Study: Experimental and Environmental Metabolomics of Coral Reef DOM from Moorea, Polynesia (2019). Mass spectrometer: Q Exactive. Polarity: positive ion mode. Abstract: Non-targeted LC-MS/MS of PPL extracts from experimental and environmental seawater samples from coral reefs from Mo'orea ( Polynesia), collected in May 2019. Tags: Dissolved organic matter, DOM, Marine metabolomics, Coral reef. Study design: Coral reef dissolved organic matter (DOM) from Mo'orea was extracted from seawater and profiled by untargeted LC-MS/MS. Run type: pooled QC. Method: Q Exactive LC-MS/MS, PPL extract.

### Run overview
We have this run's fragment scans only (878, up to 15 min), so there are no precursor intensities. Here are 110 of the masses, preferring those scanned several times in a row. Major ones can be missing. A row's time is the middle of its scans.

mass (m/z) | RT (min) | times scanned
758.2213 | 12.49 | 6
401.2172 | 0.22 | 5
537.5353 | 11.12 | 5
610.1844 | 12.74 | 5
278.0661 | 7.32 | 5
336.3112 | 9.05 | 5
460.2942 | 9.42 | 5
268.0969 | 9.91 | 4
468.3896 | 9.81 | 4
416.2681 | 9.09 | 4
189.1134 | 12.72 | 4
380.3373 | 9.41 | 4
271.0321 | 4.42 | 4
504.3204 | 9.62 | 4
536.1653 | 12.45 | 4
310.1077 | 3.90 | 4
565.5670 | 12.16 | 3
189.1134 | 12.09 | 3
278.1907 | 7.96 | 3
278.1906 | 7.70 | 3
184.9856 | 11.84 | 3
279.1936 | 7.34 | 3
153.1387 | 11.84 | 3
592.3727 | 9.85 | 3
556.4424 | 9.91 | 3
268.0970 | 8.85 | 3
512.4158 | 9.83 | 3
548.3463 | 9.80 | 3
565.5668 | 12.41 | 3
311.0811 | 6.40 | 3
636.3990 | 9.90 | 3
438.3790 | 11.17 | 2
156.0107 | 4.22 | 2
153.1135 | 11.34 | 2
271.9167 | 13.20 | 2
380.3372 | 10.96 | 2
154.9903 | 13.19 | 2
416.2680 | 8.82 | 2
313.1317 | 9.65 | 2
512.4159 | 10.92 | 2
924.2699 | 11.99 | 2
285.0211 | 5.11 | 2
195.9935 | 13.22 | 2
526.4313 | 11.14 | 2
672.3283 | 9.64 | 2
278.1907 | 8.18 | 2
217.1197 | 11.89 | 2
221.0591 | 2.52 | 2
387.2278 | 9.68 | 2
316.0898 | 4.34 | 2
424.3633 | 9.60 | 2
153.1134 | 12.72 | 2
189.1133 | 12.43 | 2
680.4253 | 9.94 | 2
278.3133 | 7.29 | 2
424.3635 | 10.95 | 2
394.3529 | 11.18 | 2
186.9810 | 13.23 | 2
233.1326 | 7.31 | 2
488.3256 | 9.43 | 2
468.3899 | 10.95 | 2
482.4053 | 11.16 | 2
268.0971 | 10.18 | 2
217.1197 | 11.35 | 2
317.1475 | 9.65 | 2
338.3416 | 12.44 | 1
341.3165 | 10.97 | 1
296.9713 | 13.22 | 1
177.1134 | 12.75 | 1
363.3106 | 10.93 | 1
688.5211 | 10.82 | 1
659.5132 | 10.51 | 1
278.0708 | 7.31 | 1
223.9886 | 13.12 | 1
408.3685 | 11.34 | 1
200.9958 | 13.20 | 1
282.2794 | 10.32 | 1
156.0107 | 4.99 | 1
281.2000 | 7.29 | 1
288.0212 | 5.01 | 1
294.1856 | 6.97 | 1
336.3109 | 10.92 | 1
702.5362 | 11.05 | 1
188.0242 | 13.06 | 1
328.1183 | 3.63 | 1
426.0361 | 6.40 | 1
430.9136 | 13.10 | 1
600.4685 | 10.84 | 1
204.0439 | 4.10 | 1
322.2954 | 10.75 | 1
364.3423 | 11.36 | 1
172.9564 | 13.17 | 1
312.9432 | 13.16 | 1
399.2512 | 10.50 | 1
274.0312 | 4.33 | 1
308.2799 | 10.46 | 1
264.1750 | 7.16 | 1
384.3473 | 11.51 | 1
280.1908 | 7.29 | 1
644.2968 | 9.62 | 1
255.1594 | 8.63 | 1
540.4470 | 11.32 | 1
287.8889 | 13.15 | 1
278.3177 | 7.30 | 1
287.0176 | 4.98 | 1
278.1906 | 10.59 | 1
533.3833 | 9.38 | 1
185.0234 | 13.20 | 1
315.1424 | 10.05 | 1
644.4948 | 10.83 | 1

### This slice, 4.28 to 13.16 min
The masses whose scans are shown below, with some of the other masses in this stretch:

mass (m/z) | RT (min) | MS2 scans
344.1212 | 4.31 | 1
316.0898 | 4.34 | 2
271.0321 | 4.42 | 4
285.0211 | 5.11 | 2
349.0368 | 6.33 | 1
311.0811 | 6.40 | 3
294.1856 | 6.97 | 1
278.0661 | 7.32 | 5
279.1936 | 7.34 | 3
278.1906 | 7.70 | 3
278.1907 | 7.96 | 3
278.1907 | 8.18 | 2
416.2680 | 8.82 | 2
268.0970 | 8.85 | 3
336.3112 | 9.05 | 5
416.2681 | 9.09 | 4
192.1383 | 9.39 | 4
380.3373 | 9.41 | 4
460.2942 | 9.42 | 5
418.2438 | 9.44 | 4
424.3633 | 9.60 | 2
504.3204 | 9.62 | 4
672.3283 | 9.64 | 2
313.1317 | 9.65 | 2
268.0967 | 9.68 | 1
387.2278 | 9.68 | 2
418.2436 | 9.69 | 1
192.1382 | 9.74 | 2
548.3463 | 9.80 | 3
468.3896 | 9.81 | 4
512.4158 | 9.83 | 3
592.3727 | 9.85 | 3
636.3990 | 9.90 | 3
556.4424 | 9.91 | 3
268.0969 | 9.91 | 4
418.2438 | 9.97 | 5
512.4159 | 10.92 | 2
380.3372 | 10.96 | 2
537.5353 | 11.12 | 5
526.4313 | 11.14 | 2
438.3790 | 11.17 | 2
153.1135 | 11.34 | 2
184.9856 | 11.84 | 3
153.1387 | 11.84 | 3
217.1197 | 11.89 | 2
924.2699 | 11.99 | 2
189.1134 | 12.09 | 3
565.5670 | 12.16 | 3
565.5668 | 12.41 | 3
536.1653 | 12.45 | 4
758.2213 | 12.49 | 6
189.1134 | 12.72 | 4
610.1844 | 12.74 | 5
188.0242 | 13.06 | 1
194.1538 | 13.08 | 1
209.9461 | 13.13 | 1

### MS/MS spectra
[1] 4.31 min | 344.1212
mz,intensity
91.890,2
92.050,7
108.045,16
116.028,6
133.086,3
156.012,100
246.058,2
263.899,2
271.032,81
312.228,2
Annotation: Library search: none. No confident formula. By mass alone: 108.045 C6H6NO+, 92.050 C6H6N+.

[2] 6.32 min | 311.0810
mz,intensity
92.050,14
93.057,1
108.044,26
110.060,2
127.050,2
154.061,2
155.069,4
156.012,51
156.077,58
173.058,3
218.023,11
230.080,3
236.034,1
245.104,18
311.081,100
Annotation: [M+H]+, C12H14N4O4S, O=S(=O)(Nc1cc(OC)nc(OC)n1)c1ccc(N)cc1, Sulfadimethoxine [level 2] Stereochemistry is not determined.
Assigned peaks: 92.050: C6H6N+ from *c1ccc(N)cc1; 108.044: C6H6NO+; 110.060: C6H8NO+; 127.050: C5H7N2O2+; 154.061: C6H8N3O2+ from *Nc1cc(OC)nc(OC)n1; 156.012: C6H6NO2S+ from *S(=O)(=O)c1ccc(N)cc1; 156.077: C6H10N3O2+ from *Nc1cc(OC)nc(OC)n1; 218.023: C6H8N3O4S+ from *S(=O)(=O)Nc1cc(OC)nc(OC)n1; 245.104: C12H13N4O2+ (H2O2S lost); 311.081: precursor

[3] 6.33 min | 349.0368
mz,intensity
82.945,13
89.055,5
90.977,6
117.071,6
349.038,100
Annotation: Elutes with scan 2, and the two masses fit one molecule, C12H14N4O4S, as [M+H]+ there and [M+K]+ here. The ion is then C12H14KN4O4S+.

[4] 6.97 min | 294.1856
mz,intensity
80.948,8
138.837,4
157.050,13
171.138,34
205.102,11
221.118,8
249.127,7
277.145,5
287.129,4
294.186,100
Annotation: Best ion formula, uncertain: C20H24NO+. This ion alone may not settle the call.

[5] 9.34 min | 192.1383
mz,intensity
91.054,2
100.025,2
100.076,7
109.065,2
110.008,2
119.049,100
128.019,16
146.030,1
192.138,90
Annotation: Ion formula C12H18NO+; adduct and structure open. (p = 1.00).
Assigned peaks: 100.076: C5H10NO+ (C7H8 lost); 119.049: C8H7O+ (C4H11N lost); 192.138: precursor

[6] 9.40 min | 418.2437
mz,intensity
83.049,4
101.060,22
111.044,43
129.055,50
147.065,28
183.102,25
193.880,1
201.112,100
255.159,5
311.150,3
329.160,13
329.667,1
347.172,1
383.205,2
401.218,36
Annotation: Level 3: C20H32O8 | [M+NH4]+ | (AA-BD)2 cylic or isomer | O=C1CCCCC(=O)OCCCCOC(=O)CCCCC(=O)OCCCCO1.
Assigned peaks: 83.049: C5H7O+; 101.060: C5H9O2+; 111.044: C6H7O2+; 129.055: C6H9O3+; 147.065: C6H11O4+; 183.102: C10H15O3+; 201.112: C10H17O4+; 255.159: C14H23O4+; 401.218: C20H33O8+ (NH3 lost)

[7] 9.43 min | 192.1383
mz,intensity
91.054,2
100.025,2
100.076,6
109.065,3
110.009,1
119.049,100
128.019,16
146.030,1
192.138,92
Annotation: Ion formula C12H18NO+; adduct and structure open. (p = 1.00). Likely class: Benzene and substituted derivatives.
Assigned peaks: 100.076: C5H10NO+ (C7H8 lost); 119.049: C8H7O+ (C4H11N lost); 192.138: precursor

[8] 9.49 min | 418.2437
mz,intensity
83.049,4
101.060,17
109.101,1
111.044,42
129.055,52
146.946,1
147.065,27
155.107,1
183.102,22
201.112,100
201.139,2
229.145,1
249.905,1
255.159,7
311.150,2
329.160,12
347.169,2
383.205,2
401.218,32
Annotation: Formula C20H32O8, ion [M+NH4]+. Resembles (AA-BD)2 cylic (O=C1CCCCC(=O)OCCCCOC(=O)CCCCC(=O)OCCCCO1) but not peak for peak; possibly an isomer.
Assigned peaks: 83.049: C5H7O+; 101.060: C5H9O2+; 111.044: C6H7O2+; 129.055: C6H9O3+; 147.065: C6H11O4+; 183.102: C10H15O3+; 201.112: C10H17O4+; 255.159: C14H23O4+; 401.218: C20H33O8+ (NH3 lost)

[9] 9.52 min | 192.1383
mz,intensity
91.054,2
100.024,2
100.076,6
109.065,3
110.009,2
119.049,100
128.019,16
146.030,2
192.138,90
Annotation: Ion formula C12H18NO+; adduct and structure open. (p = 1.00). Likely class: Benzene and substituted derivatives.
Assigned peaks: 100.076: C5H10NO+ (C7H8 lost); 119.049: C8H7O+ (C4H11N lost); 192.138: precursor

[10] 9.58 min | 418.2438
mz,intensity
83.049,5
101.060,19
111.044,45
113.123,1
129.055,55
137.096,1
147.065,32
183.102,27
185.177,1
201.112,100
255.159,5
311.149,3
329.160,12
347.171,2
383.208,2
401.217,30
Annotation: Level 3: C20H32O8 | [M+NH4]+ | (AA-BD)2 cylic or isomer | O=C1CCCCC(=O)OCCCCOC(=O)CCCCC(=O)OCCCCO1.
Assigned peaks: 83.049: C5H7O+; 101.060: C5H9O2+; 111.044: C6H7O2+; 129.055: C6H9O3+; 147.065: C6H11O4+; 183.102: C10H15O3+; 201.112: C10H17O4+; 255.159: C14H23O4+; 401.217: C20H33O8+ (NH3 lost)

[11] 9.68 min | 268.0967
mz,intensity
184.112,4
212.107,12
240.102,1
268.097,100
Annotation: Ion formula C16H14NO3+; adduct and structure open. (p = 1.00). Likely class: Coumarins and derivatives.
Assigned peaks: 184.112: C13H14N+ (C3O3 lost); 212.107: C14H14NO+ (C2O2 lost); 240.102: C15H14NO2+ (CO lost); 268.097: precursor

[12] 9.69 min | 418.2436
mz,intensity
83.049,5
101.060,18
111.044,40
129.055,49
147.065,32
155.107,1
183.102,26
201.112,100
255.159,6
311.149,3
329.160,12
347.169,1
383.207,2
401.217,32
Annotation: Tentative: (AA-BD)2 cylic (C20H32O8, [M+NH4]+), O=C1CCCCC(=O)OCCCCOC(=O)CCCCC(=O)OCCCCO1, or a close isomer.
Assigned peaks: 83.049: C5H7O+; 101.060: C5H9O2+; 111.044: C6H7O2+; 129.055: C6H9O3+; 147.065: C6H11O4+; 183.102: C10H15O3+; 201.112: C10H17O4+; 255.159: C14H23O4+; 401.217: C20H33O8+ (NH3 lost)

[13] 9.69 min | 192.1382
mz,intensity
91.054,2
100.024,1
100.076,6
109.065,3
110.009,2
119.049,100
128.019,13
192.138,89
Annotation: Ion formula C12H18NO+; adduct and structure open. (p = 1.00). Likely class: Benzene and substituted derivatives.
Assigned peaks: 100.076: C5H10NO+ (C7H8 lost); 119.049: C8H7O+ (C4H11N lost); 192.138: precursor

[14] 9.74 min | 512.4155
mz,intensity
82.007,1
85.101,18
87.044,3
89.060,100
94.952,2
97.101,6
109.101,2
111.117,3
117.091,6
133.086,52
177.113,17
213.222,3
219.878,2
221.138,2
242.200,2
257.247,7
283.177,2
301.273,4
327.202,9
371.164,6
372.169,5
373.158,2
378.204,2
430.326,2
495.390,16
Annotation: Ion formula C26H58NO8+; adduct and structure open. (p = 0.99). Likely class: Organooxygen compounds.
Assigned peaks: 85.101: C6H13+; 89.060: C4H9O2+; 97.101: C7H13+; 117.091: C6H13O2+; 133.086: C6H13O3+; 177.113: C8H17O4+; 257.247: C16H33O2+; 327.202: C14H31O8+; 495.390: C26H55O8+ (NH3 lost)

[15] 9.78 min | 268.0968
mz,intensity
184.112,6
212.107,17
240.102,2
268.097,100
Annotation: Ion formula C16H14NO3+; adduct and structure open. (p = 1.00).
Assigned peaks: 184.112: C13H14N+ (C3O3 lost); 212.107: C14H14NO+ (C2O2 lost); 240.102: C15H14NO2+ (CO lost); 268.097: precursor

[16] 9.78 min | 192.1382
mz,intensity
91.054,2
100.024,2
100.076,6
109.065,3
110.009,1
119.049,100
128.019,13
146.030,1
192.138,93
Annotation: Ion formula C12H18NO+; adduct and structure open. (p = 1.00). Likely class: Benzene and substituted derivatives.
Assigned peaks: 100.076: C5H10NO+ (C7H8 lost); 119.049: C8H7O+ (C4H11N lost); 192.138: precursor

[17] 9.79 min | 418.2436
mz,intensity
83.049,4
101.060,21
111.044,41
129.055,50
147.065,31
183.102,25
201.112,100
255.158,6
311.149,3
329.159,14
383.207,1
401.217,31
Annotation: C20H32O8, [M+NH4]+: (AA-BD)2 cylic or an isomer (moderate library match). C1CCOC(=O)CCCCC(=O)OCCCCOC(=O)CCCCC(=O)OC1.
Assigned peaks: 83.049: C5H7O+; 101.060: C5H9O2+; 111.044: C6H7O2+; 129.055: C6H9O3+; 147.065: C6H11O4+; 183.102: C10H15O3+; 201.112: C10H17O4+; 255.158: C14H23O4+; 401.217: C20H33O8+ (NH3 lost)

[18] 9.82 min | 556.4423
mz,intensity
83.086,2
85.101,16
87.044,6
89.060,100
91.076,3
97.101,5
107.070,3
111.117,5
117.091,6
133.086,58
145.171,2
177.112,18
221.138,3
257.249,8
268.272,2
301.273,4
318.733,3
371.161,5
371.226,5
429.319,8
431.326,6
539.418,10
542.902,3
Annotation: Ion formula C28H62NO9+; adduct and structure open. (p = 1.00). Likely class: Organooxygen compounds.
Assigned peaks: 85.101: C6H13+; 87.044: C4H7O2+; 89.060: C4H9O2+; 97.101: C7H13+; 111.117: C8H15+; 117.091: C6H13O2+; 133.086: C6H13O3+; 177.112: C8H17O4+; 257.249: C16H33O2+; 371.226: C16H35O9+; 539.418: C28H59O9+ (NH3 lost)

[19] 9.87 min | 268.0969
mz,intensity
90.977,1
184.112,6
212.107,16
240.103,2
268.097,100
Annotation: Ion formula C16H14NO3+; adduct and structure open. (p = 1.00). Likely class: Coumarins and derivatives.
Assigned peaks: 184.112: C13H14N+ (C3O3 lost); 212.107: C14H14NO+ (C2O2 lost); 240.103: C15H14NO2+ (CO lost); 268.097: precursor

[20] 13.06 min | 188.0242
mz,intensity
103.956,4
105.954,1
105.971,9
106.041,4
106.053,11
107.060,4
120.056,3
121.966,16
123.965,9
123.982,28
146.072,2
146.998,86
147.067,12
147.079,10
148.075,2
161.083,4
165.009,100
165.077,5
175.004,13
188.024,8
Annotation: Probably not a sample metabolite as such: iron adduct ion, FeC5H12N2O2+. A better scan would help confirm this. (p = 0.79)

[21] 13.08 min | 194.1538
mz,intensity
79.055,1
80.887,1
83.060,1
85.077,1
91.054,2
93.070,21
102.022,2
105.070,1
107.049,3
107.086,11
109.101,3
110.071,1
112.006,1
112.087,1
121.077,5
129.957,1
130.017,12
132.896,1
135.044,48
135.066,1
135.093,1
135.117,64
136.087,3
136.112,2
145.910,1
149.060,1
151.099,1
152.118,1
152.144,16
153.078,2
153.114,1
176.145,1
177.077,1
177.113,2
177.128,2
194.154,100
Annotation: Likely formula C12H19NO ([M+H]+, ion C12H20NO+). (p = 0.75).
Assigned peaks: 93.070: C7H9+; 107.049: C7H7O+ (C5H13N lost); 107.086: C8H11+ (C4H9NO lost); 109.101: C8H13+ (C4H7NO lost); 135.117: C10H15+ (C2H5NO lost); 152.144: C10H18N+ (C2H2O lost); 194.154: precursor

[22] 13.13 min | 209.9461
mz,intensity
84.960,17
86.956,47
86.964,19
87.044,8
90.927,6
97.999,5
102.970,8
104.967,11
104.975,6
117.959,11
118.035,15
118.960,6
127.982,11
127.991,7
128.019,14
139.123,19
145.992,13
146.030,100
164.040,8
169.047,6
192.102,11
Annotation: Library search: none. No confident formula.

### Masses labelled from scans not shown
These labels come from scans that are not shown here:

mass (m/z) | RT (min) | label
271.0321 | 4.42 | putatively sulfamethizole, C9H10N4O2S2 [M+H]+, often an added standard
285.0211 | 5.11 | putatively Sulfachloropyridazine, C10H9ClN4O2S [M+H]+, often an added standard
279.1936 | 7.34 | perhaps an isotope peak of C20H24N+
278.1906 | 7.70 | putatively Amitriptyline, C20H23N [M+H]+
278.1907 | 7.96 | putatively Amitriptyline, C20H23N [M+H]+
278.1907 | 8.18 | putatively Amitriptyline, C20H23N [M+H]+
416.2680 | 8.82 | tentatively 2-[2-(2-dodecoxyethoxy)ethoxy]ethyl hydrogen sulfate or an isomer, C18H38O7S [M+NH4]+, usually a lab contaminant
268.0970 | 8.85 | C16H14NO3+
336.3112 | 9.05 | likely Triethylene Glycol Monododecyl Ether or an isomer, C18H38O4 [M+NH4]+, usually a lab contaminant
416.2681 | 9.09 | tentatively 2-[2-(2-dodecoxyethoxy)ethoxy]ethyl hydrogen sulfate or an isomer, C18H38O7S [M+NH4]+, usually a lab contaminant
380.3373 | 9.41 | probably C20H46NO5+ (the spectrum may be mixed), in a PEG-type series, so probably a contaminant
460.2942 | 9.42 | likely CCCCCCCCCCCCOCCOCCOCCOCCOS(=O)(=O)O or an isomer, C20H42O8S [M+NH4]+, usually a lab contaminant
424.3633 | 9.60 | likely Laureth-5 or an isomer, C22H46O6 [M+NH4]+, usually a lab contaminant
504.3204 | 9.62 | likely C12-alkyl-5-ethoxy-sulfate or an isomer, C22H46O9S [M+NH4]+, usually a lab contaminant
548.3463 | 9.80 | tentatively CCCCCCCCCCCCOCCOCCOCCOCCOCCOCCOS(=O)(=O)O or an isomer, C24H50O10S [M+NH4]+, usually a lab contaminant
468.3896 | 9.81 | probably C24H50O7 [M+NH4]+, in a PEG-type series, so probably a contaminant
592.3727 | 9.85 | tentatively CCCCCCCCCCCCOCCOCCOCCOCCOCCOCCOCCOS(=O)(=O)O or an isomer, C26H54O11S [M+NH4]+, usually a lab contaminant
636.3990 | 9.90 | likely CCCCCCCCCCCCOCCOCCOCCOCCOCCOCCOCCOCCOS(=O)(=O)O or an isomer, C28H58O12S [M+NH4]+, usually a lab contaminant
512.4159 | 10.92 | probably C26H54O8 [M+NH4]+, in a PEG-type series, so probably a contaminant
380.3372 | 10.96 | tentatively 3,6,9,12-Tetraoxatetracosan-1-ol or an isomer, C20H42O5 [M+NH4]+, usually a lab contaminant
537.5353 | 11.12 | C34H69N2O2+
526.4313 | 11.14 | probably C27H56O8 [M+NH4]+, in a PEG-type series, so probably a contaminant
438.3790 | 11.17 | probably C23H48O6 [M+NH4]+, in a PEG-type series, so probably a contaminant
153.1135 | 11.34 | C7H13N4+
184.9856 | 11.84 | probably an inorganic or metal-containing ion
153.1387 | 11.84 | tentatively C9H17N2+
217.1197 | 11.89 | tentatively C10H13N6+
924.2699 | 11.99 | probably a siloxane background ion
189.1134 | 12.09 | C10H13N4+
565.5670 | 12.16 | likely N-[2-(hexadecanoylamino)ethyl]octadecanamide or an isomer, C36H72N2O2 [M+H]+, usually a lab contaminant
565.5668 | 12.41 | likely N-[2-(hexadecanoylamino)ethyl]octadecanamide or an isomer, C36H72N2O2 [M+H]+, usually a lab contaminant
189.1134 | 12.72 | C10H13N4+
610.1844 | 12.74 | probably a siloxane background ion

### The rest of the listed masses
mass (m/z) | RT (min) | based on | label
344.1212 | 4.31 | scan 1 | unlabelled
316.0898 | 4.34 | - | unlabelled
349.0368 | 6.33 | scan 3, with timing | probably [M+K]+ of the molecule that gives 311.0811 (putatively Sulfadimethoxine), often an added standard
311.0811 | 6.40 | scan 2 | putatively Sulfadimethoxine, C12H14N4O4S [M+H]+, often an added standard
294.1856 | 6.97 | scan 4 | tentatively C20H24NO+
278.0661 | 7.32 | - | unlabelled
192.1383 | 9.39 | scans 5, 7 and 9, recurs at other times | C12H18NO+ (perhaps background, or a peak's tail)
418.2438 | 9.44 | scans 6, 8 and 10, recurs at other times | tentatively (AA-BD)2 cylic or an isomer, C20H32O8 [M+NH4]+, usually a lab contaminant (perhaps background, or a peak's tail)
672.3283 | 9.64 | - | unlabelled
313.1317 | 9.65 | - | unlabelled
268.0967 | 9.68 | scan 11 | C16H14NO3+
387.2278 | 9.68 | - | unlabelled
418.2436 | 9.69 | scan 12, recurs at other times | tentatively (AA-BD)2 cylic or an isomer, C20H32O8 [M+NH4]+, usually a lab contaminant (perhaps background, or a peak's tail)
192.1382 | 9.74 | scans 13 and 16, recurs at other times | C12H18NO+ (perhaps background, or a peak's tail)
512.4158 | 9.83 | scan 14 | C26H58NO8+, in a PEG-type series, so probably a contaminant
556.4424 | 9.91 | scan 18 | C28H62NO9+, in a PEG-type series, so probably a contaminant
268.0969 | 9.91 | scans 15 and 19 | C16H14NO3+
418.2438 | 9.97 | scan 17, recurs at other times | tentatively (AA-BD)2 cylic or an isomer, C20H32O8 [M+NH4]+, usually a lab contaminant (perhaps background, or a peak's tail)
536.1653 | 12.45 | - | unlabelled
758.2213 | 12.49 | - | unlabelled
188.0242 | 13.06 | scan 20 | probably an iron adduct ion
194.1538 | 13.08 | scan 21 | probably C12H19NO [M+H]+
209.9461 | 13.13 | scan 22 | unlabelled

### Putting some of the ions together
- At 6.40 min, 2 masses probably come from one molecule, putatively Sulfadimethoxine (C12H14N4O4S), often an added standard: 311.0811 [M+H]+ and 349.0368 [M+K]+.